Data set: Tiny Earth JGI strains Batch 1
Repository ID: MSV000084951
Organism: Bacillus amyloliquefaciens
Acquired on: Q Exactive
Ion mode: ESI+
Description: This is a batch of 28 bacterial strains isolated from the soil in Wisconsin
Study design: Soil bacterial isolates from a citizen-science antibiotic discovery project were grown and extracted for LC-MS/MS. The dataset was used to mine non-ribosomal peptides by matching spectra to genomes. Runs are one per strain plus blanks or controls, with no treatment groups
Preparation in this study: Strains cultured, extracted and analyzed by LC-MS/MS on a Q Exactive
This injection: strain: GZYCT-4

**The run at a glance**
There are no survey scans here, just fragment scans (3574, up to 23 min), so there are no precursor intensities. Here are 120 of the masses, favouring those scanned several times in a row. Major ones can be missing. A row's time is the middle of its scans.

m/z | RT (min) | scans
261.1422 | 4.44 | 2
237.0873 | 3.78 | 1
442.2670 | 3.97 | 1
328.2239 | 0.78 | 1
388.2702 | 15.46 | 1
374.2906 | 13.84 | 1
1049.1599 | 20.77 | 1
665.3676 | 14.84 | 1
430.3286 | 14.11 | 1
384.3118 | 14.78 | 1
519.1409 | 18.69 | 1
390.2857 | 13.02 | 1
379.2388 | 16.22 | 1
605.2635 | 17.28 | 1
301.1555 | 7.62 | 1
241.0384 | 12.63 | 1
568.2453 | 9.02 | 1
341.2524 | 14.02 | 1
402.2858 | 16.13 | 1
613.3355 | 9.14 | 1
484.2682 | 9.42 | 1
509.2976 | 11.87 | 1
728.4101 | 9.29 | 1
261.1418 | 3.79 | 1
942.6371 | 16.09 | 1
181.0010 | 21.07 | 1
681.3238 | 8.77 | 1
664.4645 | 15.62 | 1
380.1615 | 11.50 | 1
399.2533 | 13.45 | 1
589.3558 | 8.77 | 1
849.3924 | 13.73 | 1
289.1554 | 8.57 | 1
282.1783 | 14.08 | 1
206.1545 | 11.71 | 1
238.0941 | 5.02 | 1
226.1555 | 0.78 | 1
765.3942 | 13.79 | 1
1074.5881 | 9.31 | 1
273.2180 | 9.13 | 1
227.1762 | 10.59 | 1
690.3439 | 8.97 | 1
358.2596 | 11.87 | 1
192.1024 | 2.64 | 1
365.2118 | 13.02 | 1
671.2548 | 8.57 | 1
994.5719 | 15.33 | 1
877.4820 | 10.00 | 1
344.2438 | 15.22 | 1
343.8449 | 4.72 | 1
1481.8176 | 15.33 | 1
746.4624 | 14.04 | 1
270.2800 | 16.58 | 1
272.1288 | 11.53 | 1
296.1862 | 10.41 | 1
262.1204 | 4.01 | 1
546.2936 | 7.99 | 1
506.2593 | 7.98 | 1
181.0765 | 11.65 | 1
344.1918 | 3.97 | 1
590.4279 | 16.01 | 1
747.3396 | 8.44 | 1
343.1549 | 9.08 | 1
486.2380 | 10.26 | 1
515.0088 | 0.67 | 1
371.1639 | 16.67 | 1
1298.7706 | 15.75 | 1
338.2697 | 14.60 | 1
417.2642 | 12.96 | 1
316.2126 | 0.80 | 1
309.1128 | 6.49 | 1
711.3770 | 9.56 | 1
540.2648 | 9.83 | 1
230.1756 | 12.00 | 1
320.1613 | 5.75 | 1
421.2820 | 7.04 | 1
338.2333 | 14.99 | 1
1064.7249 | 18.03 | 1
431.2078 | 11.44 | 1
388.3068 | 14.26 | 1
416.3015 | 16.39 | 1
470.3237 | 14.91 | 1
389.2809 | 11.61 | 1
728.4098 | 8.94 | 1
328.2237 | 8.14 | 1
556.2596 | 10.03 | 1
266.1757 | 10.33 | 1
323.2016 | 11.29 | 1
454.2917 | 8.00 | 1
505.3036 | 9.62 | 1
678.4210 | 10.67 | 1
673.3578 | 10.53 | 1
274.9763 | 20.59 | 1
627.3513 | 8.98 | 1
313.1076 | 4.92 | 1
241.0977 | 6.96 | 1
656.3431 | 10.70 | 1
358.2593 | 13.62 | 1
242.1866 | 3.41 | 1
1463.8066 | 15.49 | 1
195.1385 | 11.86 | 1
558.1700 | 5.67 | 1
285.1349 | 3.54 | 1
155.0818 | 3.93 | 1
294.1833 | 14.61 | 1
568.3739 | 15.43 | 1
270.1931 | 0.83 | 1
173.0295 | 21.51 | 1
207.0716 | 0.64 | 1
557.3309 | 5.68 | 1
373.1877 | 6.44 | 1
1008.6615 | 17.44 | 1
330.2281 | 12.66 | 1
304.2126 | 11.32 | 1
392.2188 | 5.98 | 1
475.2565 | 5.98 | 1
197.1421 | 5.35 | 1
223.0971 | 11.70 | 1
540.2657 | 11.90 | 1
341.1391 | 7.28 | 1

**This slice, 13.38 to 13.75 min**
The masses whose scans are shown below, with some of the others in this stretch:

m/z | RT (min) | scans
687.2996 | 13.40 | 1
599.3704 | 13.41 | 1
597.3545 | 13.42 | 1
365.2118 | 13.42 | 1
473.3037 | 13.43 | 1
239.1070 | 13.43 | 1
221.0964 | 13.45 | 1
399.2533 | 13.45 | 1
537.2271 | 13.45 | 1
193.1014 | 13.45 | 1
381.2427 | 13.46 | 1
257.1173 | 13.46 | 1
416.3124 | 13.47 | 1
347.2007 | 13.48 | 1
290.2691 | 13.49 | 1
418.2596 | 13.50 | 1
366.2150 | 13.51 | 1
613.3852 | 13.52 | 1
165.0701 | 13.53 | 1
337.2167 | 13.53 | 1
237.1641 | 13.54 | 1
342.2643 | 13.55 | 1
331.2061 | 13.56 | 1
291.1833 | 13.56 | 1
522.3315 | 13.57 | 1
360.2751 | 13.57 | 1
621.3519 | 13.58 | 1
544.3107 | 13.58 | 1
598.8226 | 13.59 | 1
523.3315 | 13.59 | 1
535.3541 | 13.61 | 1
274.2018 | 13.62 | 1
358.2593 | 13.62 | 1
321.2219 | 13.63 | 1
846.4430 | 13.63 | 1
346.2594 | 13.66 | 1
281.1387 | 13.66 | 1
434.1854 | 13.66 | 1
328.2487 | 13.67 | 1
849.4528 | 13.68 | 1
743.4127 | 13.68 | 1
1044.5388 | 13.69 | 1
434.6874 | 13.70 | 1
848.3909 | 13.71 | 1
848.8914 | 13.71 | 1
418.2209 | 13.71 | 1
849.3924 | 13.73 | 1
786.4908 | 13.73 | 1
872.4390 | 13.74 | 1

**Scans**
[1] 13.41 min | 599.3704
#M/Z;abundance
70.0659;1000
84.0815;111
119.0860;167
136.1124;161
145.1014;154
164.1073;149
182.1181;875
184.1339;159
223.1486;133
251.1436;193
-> Ion formula probably C34H51N2O7+.
Annotated peaks: 251.1436 = C18H19O+ | 223.1486 = C17H19+ | 184.1339 = C10H18NO2+ | 182.1181 = C10H16NO2+ | 164.1073 = C10H14NO+ | 145.1014 = C11H13+ | 136.1124 = C9H14N+ | 119.0860 = C9H11+ | 84.0815 = C5H10N+ | 70.0659 = C4H8N+

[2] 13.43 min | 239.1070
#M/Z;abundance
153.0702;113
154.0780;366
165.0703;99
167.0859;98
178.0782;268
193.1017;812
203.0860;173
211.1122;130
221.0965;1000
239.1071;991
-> The ion is C16H15O2+.
Annotated peaks: 239.1071 = C16H15O2+ (precursor) | 221.0965 = C16H13O+ (H2O lost) | 211.1122 = C15H15O+ (CO lost) | 203.0860 = C16H11+ (2 H2O lost) | 193.1017 = C15H13+ (CH2O2 lost) | 178.0782 = C14H10+• | 167.0859 = C13H11+ (C3H4O2 lost) | 165.0703 = C13H9+ (C3H6O2 lost) | 154.0780 = C12H10+• | 153.0702 = C12H9+ (C4H6O2 lost)

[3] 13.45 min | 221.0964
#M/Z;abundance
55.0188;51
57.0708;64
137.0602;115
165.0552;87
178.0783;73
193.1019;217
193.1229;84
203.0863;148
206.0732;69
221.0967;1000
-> Ion formula probably C16H13O+.
Annotated peaks: 221.0967 = C16H13O+ (precursor) | 206.0732 = C15H10O+• | 203.0863 = C16H11+ (H2O lost) | 193.1019 = C15H13+ (CO lost) | 178.0783 = C14H10+• | 55.0188 = C3H3O+

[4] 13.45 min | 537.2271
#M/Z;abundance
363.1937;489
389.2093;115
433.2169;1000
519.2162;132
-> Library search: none. Candidate ion formulas, none certain: C27H38O9P+ 0.60. The first would be C27H37O9P as [M+H]+. Assuming C27H38O9P+: fragment formulas: 519.2162 C27H36O8P+, 433.2169 C24H34O5P+, 389.2093 C19H34O6P+, 363.1937 C17H32O6P+. Mass differences fit H2O to 519.2162.

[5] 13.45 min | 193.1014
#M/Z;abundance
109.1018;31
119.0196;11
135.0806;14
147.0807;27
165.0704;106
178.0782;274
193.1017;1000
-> The ion is C15H13+.
Annotated peaks: 193.1017 = C15H13+ (precursor) | 178.0782 = C14H10+• | 165.0704 = C13H9+ (C2H4 lost)

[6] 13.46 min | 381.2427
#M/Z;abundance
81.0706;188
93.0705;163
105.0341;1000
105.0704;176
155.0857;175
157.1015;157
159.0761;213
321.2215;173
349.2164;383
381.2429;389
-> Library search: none. Formula: undetermined. Mass differences fit CH4O to 349.2164, C2H4O2 to 321.2215. Low-mass fragments fit 157.1015 C12H13+, 155.0857 C12H11+, 105.0704 C8H9+, 93.0705 C7H9+, 81.0706 C6H9+.

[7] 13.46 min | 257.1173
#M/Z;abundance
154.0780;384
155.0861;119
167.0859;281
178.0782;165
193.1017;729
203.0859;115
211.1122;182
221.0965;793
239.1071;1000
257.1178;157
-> The ion is C16H17O3+.
Annotated peaks: 257.1178 = C16H17O3+ (precursor) | 239.1071 = C16H15O2+ (H2O lost) | 221.0965 = C16H13O+ (2 H2O lost) | 211.1122 = C15H15O+ (CH2O2 lost) | 203.0859 = C16H11+ (3 H2O lost) | 193.1017 = C15H13+ (CH2O2 + H2O lost) | 178.0782 = C14H10+• | 167.0859 = C13H11+ (C3H6O3 lost) | 155.0861 = C12H11+ | 154.0780 = C12H10+•

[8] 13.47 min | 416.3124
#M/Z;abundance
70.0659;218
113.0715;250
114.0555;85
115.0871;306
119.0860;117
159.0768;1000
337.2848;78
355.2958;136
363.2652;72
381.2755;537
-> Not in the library, but it fragments like 3-hydroxyhexadecanoyl citrulline (CCCCCCCCCCCCCC(O)CC(=O)NC(CCCNC(N)=O)C(=O)O) offset by -14.0157 = -CH2. That gives C21H41N3O5 ([M+H]+). Most simply one CH2 fewer (demethylated form or lower homolog), position undetermined. The link is tentative.
Annotated peaks: 381.2755 = C21H37N2O4+ (H2O + NH3 lost) | 355.2958 = C20H39N2O3+ (CH3NO2 lost) | 159.0768 = C6H11N2O3+ | 115.0871 = C5H11N2O+ | 114.0555 = C5H8NO2+ | 113.0715 = C5H9N2O+ | 70.0659 = C4H8N+

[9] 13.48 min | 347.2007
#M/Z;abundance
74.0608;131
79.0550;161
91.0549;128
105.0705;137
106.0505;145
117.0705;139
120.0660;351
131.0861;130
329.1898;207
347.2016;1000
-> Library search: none. Candidate ion formulas, none certain: C16H31N2O4S+ 0.57. The first would be C16H30N2O4S as [M+H]+. Assuming C16H31N2O4S+: fragment formulas: 329.1898 C16H29N2O3S+, 131.0861 C10H11+, 120.0660 C4H10NO3+, 117.0705 C9H9+, 106.0505 C3H8NO3+, 105.0705 C8H9+, 91.0549 C7H7+, 79.0550 C6H7+, 74.0608 C3H8NO+. Mass differences fit H2O to 329.1898.

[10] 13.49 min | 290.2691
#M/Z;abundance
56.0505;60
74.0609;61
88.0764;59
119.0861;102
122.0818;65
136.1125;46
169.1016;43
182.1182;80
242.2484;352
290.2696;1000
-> Ion formula probably C16H36NO3+. A better scan would help confirm this.
Structure candidates for C16H32O3 [M+NH4]+, most likely first: 0.08 16-hydroxypalmitic acid, O=C(O)CCCCCCCCCCCCCCCO | 0.03 hydroxyhexadecanoate, CCCCCCCCCCCCCCC(O)C(=O)O | 0.89 not listed
Annotated peaks: 290.2696 = C16H36NO3+ (precursor) | 242.2484 = C15H32NO+ (CH4O2 lost) | 136.1125 = C9H14N+ | 122.0818 = C4H12NO3+ | 119.0861 = C9H11+ | 88.0764 = C4H10NO+ | 74.0609 = C3H8NO+ | 56.0505 = C3H6N+

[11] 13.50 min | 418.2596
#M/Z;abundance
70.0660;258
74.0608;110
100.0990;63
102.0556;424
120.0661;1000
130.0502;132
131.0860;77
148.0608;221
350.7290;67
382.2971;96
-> Ion formula probably C24H36NO5+.
Annotated peaks: 148.0608 = C5H10NO4+ | 131.0860 = C10H11+ | 130.0502 = C5H8NO3+ | 120.0661 = C4H10NO3+ | 102.0556 = C4H8NO2+ | 74.0608 = C3H8NO+ | 70.0660 = C4H8N+

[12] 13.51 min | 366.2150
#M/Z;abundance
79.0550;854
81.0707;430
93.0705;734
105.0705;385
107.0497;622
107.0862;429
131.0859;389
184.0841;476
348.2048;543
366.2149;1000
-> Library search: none. Formula: undetermined. Mass differences fit H2O to 348.2048. Low-mass fragments fit 131.0859 C10H11+, 107.0862 C8H11+, 107.0497 C7H7O+, 105.0705 C8H9+, 93.0705 C7H9+, 81.0707 C6H9+, 79.0550 C6H7+.

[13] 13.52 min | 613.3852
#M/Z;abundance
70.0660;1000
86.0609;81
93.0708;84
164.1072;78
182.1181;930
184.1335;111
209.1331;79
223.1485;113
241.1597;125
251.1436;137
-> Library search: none. Formula: undetermined. Low-mass fragments fit 164.1072 C10H14NO+.

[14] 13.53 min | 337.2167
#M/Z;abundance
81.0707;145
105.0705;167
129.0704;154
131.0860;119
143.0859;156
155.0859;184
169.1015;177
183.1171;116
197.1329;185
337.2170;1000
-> Ion formula probably C23H29O2+.
Annotated peaks: 337.2170 = C23H29O2+ (precursor) | 197.1329 = C15H17+ | 183.1171 = C14H15+ | 169.1015 = C13H13+ | 155.0859 = C12H11+ | 143.0859 = C11H11+ | 131.0860 = C10H11+ | 129.0704 = C10H9+ | 105.0705 = C8H9+ | 81.0707 = C6H9+

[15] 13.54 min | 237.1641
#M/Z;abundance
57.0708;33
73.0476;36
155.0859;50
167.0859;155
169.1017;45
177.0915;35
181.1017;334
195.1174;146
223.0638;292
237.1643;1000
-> The ion is C18H21+.
Annotated peaks: 237.1643 = C18H21+ (precursor) | 195.1174 = C15H15+ (C3H6 lost) | 181.1017 = C14H13+ (C4H8 lost) | 169.1017 = C13H13+ (C5H8 lost) | 167.0859 = C13H11+ (C5H10 lost) | 155.0859 = C12H11+ (C6H10 lost) | 57.0708 = C4H9+

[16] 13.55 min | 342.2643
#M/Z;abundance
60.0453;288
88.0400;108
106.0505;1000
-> The ion is C19H36NO4+. Likely class: Carboxylic acids and derivatives.
Annotated peaks: 106.0505 = C3H8NO3+ | 88.0400 = C3H6NO2+ | 60.0453 = C2H6NO+

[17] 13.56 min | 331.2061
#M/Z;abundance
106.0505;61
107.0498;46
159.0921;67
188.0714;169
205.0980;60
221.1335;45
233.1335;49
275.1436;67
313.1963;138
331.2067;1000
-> Ion formula probably C24H27O+. A better scan would help confirm this.

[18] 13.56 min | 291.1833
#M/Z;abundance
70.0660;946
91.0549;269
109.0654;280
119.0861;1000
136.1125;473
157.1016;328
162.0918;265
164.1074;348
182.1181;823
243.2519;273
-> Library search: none. Formula: undetermined. Low-mass fragments fit 164.1074 C10H14NO+, 157.1016 C12H13+, 136.1125 C9H14N+, 119.0861 C9H11+, 91.0549 C7H7+. Commonly read as 91.0549 (benzyl or tropylium), though other structures fit.

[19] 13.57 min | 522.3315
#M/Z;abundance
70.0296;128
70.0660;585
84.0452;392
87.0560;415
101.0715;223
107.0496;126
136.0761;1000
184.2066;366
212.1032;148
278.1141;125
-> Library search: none. Formula: undetermined. Low-mass fragments fit 136.0761 C8H10NO+, 107.0496 C7H7O+, 101.0715 C4H9N2O+, 87.0560 C3H7N2O+, 84.0452 C4H6NO+. Commonly read as 136.0761 (tyrosine immonium), 84.0452 (glutamate or glutamine fragment), though other structures fit.

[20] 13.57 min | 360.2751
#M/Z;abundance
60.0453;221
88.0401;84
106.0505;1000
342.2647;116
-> Likely formula C19H37NO5 ([M+H]+, ion C19H38NO5+). Likely class: Carboxylic acids and derivatives.
Annotated peaks: 342.2647 = C19H36NO4+ (H2O lost) | 106.0505 = C3H8NO3+ | 88.0401 = C3H6NO2+ | 60.0453 = C2H6NO+

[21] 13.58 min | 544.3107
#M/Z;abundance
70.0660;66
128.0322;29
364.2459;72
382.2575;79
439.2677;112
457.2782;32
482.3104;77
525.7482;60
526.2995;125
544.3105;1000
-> Likely formula C25H47NO10 ([M+Na]+, ion C25H47NNaO10+). Likely class: Fatty Acyls.
Structure candidates for C25H47NO10 [M+Na]+, most likely first: 0.11 O=C(CCCCCCCCCCCCCCCOC1OC(CO)C(O)C(O)C1O)NC(CO)C(=O)O (in silico) | 0.89 not listed
Annotated peaks: 544.3105 = C25H47NNaO10+ (precursor) | 526.2995 = C25H45NNaO9+ (H2O lost) | 482.3104 = C24H45NNaO7+ (CH2O3 lost) | 457.2782 = C22H42NaO8+ (C3H5NO2 lost) | 439.2677 = C22H40NaO7+ | 382.2575 = C19H37NNaO5+ | 128.0322 = C3H7NNaO3+ | 70.0660 = C4H8N+

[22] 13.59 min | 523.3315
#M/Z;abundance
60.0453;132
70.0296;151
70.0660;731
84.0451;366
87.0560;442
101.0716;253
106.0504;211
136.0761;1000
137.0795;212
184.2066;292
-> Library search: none. Formula: undetermined. Low-mass fragments fit 136.0761 C8H10NO+, 106.0504 C3H8NO3+, 101.0716 C4H9N2O+, 87.0560 C3H7N2O+, 84.0451 C4H6NO+. Commonly read as 136.0761 (tyrosine immonium), 84.0451 (glutamate or glutamine fragment), though other structures fit.

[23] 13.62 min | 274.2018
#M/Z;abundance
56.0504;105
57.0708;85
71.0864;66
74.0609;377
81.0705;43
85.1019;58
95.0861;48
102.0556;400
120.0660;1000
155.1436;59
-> Likely formula C14H27NO4 ([M+H]+, ion C14H28NO4+). Likely class: Carboxylic acids and derivatives.
Structure candidates for C14H27NO4 [M+H]+, most likely first: 0.11 Thr-C10:0, CCCCCCCCCC(=O)NC(C(=O)O)C(C)O (in silico) | 0.89 not listed
Annotated peaks: 155.1436 = C10H19O+ | 120.0660 = C4H10NO3+ | 102.0556 = C4H8NO2+ | 95.0861 = C7H11+ | 85.1019 = C6H13+ | 81.0705 = C6H9+ | 74.0609 = C3H8NO+ | 71.0864 = C5H11+ | 57.0708 = C4H9+ | 56.0504 = C3H6N+

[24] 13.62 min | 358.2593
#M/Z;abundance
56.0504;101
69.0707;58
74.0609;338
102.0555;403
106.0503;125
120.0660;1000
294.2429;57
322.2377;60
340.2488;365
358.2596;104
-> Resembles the [M+H]+ spectrum of 3-hydroxytetradecanoyl threonine (CCCCCCCCCCCC(O)CC(=O)NC(C(=O)O)C(C)O, m/z 346.2588); the precursor differs by +C. So [M+H]+ of C19H35NO5. Treat the relationship as a lead only.
Annotated peaks: 358.2596 = C19H36NO5+ (precursor) | 340.2488 = C19H34NO4+ (H2O lost) | 120.0660 = C4H10NO3+ | 102.0555 = C4H8NO2+ | 74.0609 = C3H8NO+ | 69.0707 = C5H9+ | 56.0504 = C3H6N+

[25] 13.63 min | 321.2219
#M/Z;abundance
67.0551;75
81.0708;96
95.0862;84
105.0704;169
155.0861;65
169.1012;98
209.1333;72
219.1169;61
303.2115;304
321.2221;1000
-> Ion formula probably C23H29O+.
Annotated peaks: 321.2221 = C23H29O+ (precursor) | 303.2115 = C23H27+ (H2O lost) | 219.1169 = C17H15+ | 209.1333 = C16H17+ | 169.1012 = C13H13+ | 155.0861 = C12H11+ | 105.0704 = C8H9+ | 95.0862 = C7H11+ | 81.0708 = C6H9+ | 67.0551 = C5H7+

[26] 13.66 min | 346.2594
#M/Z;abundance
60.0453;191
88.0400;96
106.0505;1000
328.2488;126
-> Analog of 3-hydroxyhexadecanoyl serine (CCCCCCCCCCCCCC(O)CC(=O)NC(CO)C(=O)O); mass difference -14.0157, -CH2. Ion C18H36NO5+, neutral C18H35NO5. Most simply one CH2 fewer (demethylated form or lower homolog), position undetermined.
Annotated peaks: 328.2488 = C18H34NO4+ (H2O lost) | 106.0505 = C3H8NO3+ | 88.0400 = C3H6NO2+ | 60.0453 = C2H6NO+

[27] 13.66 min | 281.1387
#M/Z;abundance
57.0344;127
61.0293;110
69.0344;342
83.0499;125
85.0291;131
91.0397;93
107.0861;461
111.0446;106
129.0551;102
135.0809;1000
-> The ion is C15H21O5+.
Structure candidates for C15H22O6 [M+H-H2O]+, most likely first: 0.27 Cc1ccc(C2OC(CO)C(O)C(C(O)CO)O2)cc1C | 0.09 Cc1ccc(C2OCC(O)C(C(O)C(O)CO)O2)cc1C | 0.07 Cc1ccc(C2OCC(O)C(C(O)C(O)CO)O2)c(C)c1 | 0.57 not listed
Annotated peaks: 135.0809 = C9H11O+ | 129.0551 = C6H9O3+ | 111.0446 = C6H7O2+ | 107.0861 = C8H11+ | 91.0397 = C3H7O3+ | 85.0291 = C4H5O2+ | 83.0499 = C5H7O+ | 69.0344 = C4H5O+ | 61.0293 = C2H5O2+ | 57.0344 = C3H5O+

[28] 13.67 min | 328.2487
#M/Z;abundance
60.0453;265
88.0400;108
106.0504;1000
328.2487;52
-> Likely formula C18H33NO4 ([M+H]+, ion C18H34NO4+). Likely class: Carboxylic acids and derivatives.
Annotated peaks: 328.2487 = C18H34NO4+ (precursor) | 106.0504 = C3H8NO3+ | 88.0400 = C3H6NO2+ | 60.0453 = C2H6NO+

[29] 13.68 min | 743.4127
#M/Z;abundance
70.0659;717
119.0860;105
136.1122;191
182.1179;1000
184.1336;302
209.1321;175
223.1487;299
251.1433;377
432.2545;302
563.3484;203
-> [M+H]+ of C40H58N2O11; a weak lead is CC(C=CC=CC=CCNC(=O)C(CC(C)C)OC1OC(CO)C(O)C(O)C1O)=CC=CC=C(C)C(O)CC(=O)NC(C)=CC=CC=CC(C)C(=O)O or something close to it.
Structure candidates for C40H58N2O11 [M+H]+, most likely first: 0.25 CC(C=CC=CC=CCNC(=O)C(CC(C)C)OC1OC(CO)C(O)C(O)C1O)=CC=CC=C(C)C(O)CC(=O)NC(C)=CC=CC=CC(C)C(=O)O | 0.03 CC(C=CC=CC=CCNC(=O)C(O)CC(C)C)=CC=CC=C(C)C(O)CC(=O)NC(C)=CC=CC=CC(C)C(=O)OC1OC(CO)C(O)C(O)C1O | 0.72 not listed
Annotated peaks: 432.2545 = C28H34NO3+ | 251.1433 = C18H19O+ | 223.1487 = C17H19+ | 184.1336 = C10H18NO2+ | 182.1179 = C10H16NO2+ | 136.1122 = C9H14N+ | 119.0860 = C9H11+ | 70.0659 = C4H8N+

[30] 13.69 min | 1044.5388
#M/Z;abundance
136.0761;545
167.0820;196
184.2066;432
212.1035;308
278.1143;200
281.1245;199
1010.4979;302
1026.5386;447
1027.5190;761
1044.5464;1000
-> Likely formula C48H73N11O15 ([M+H]+, ion C48H74N11O15+).
Structure candidates for C48H73N11O15 [M+H]+, most likely first: 0.38 CCCCCCCCCCCC1CC(=O)NC(CC(=O)O)C(=O)NC(Cc2ccc(O)cc2)C(=O)NC(CC(N)=O)C(=O)NC(CCC(N)=O)C(=O)N2CCCC2C(=O)NC(CC(N)=O)C(=O)NC(CO)C(=O)N1 | 0.62 not listed
Annotated peaks: 1044.5464 = C48H74N11O15+ (precursor) | 1010.4979 = C47H68N11O14+ | 281.1245 = C11H21O8+ | 278.1143 = C13H16N3O4+ | 212.1035 = C9H14N3O3+ | 184.2066 = C12H26N+ | 167.0820 = C8H11N2O2+ | 136.0761 = C8H10NO+

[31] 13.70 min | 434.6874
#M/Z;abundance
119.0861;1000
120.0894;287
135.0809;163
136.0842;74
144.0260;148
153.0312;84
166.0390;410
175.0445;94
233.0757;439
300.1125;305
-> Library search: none. Formula: undetermined. Low-mass fragments fit 135.0809 C9H11O+, 119.0861 C9H11+.

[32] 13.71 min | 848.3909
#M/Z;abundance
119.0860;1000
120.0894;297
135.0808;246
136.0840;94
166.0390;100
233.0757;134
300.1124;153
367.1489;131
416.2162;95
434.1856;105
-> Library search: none. Formula: undetermined. Low-mass fragments fit 135.0808 C9H11O+, 119.0860 C9H11+.

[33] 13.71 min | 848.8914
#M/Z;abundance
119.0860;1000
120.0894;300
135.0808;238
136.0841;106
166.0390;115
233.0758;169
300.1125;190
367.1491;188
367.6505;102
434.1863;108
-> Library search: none. Formula: undetermined. Low-mass fragments fit 135.0808 C9H11O+, 119.0860 C9H11+.

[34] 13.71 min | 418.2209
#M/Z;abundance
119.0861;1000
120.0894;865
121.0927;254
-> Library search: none. Formula: undetermined. Low-mass fragments fit 119.0861 C9H11+.

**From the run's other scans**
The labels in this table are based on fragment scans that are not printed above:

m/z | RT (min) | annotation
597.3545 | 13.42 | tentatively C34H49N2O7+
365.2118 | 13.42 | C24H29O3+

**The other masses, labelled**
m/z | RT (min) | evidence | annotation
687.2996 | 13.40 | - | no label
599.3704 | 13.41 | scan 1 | tentatively C34H51N2O7+
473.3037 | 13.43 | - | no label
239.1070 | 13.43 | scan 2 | C16H15O2+
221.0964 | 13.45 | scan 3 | tentatively C16H13O+
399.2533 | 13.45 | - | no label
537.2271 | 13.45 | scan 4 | no label
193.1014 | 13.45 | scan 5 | C15H13+
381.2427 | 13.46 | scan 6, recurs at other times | no label (perhaps background, or a peak's tail)
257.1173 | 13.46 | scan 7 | C16H17O3+
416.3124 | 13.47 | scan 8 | probably C21H41N3O5 [M+H]+
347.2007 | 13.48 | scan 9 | no label
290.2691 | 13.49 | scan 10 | tentatively C16H36NO3+
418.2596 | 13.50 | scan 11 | tentatively C24H36NO5+
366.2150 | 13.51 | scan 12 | no label
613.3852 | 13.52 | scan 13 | no label
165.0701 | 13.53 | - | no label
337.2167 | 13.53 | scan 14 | tentatively C23H29O2+
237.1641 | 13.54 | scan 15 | C18H21+
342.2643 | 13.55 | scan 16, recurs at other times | C19H36NO4+ (perhaps background, or a peak's tail)
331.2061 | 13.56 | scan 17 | tentatively C24H27O+
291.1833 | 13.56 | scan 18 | no label
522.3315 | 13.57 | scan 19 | no label
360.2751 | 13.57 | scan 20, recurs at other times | probably C19H37NO5 [M+H]+ (perhaps background, or a peak's tail)
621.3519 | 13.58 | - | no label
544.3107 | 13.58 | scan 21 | probably C25H47NO10 [M+Na]+
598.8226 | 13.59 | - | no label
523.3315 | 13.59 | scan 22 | no label
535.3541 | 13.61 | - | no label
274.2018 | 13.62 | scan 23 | probably C14H27NO4 [M+H]+
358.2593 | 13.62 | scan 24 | probably C19H35NO5 [M+H]+
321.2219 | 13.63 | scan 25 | tentatively C23H29O+
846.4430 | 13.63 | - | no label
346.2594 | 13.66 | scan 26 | C18H36NO5+
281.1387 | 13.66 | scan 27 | C15H21O5+
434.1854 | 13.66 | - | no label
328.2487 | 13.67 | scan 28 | probably C18H33NO4 [M+H]+
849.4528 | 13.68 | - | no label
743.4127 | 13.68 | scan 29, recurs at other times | tentatively CC(C=CC=CC=CCNC(=O)C(CC(C)C)OC1OC(CO)C(O)C(O)C1O)=CC=CC=C(C)C(O)CC(=O)NC(C)=CC=CC=CC(C)C(=O)O or an isomer, C40H58N2O11 [M+H]+ (perhaps background, or a peak's tail)
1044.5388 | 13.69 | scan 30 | probably C48H73N11O15 [M+H]+
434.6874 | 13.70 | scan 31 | no label
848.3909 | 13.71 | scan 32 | no label
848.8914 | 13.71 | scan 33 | no label
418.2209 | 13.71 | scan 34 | no label
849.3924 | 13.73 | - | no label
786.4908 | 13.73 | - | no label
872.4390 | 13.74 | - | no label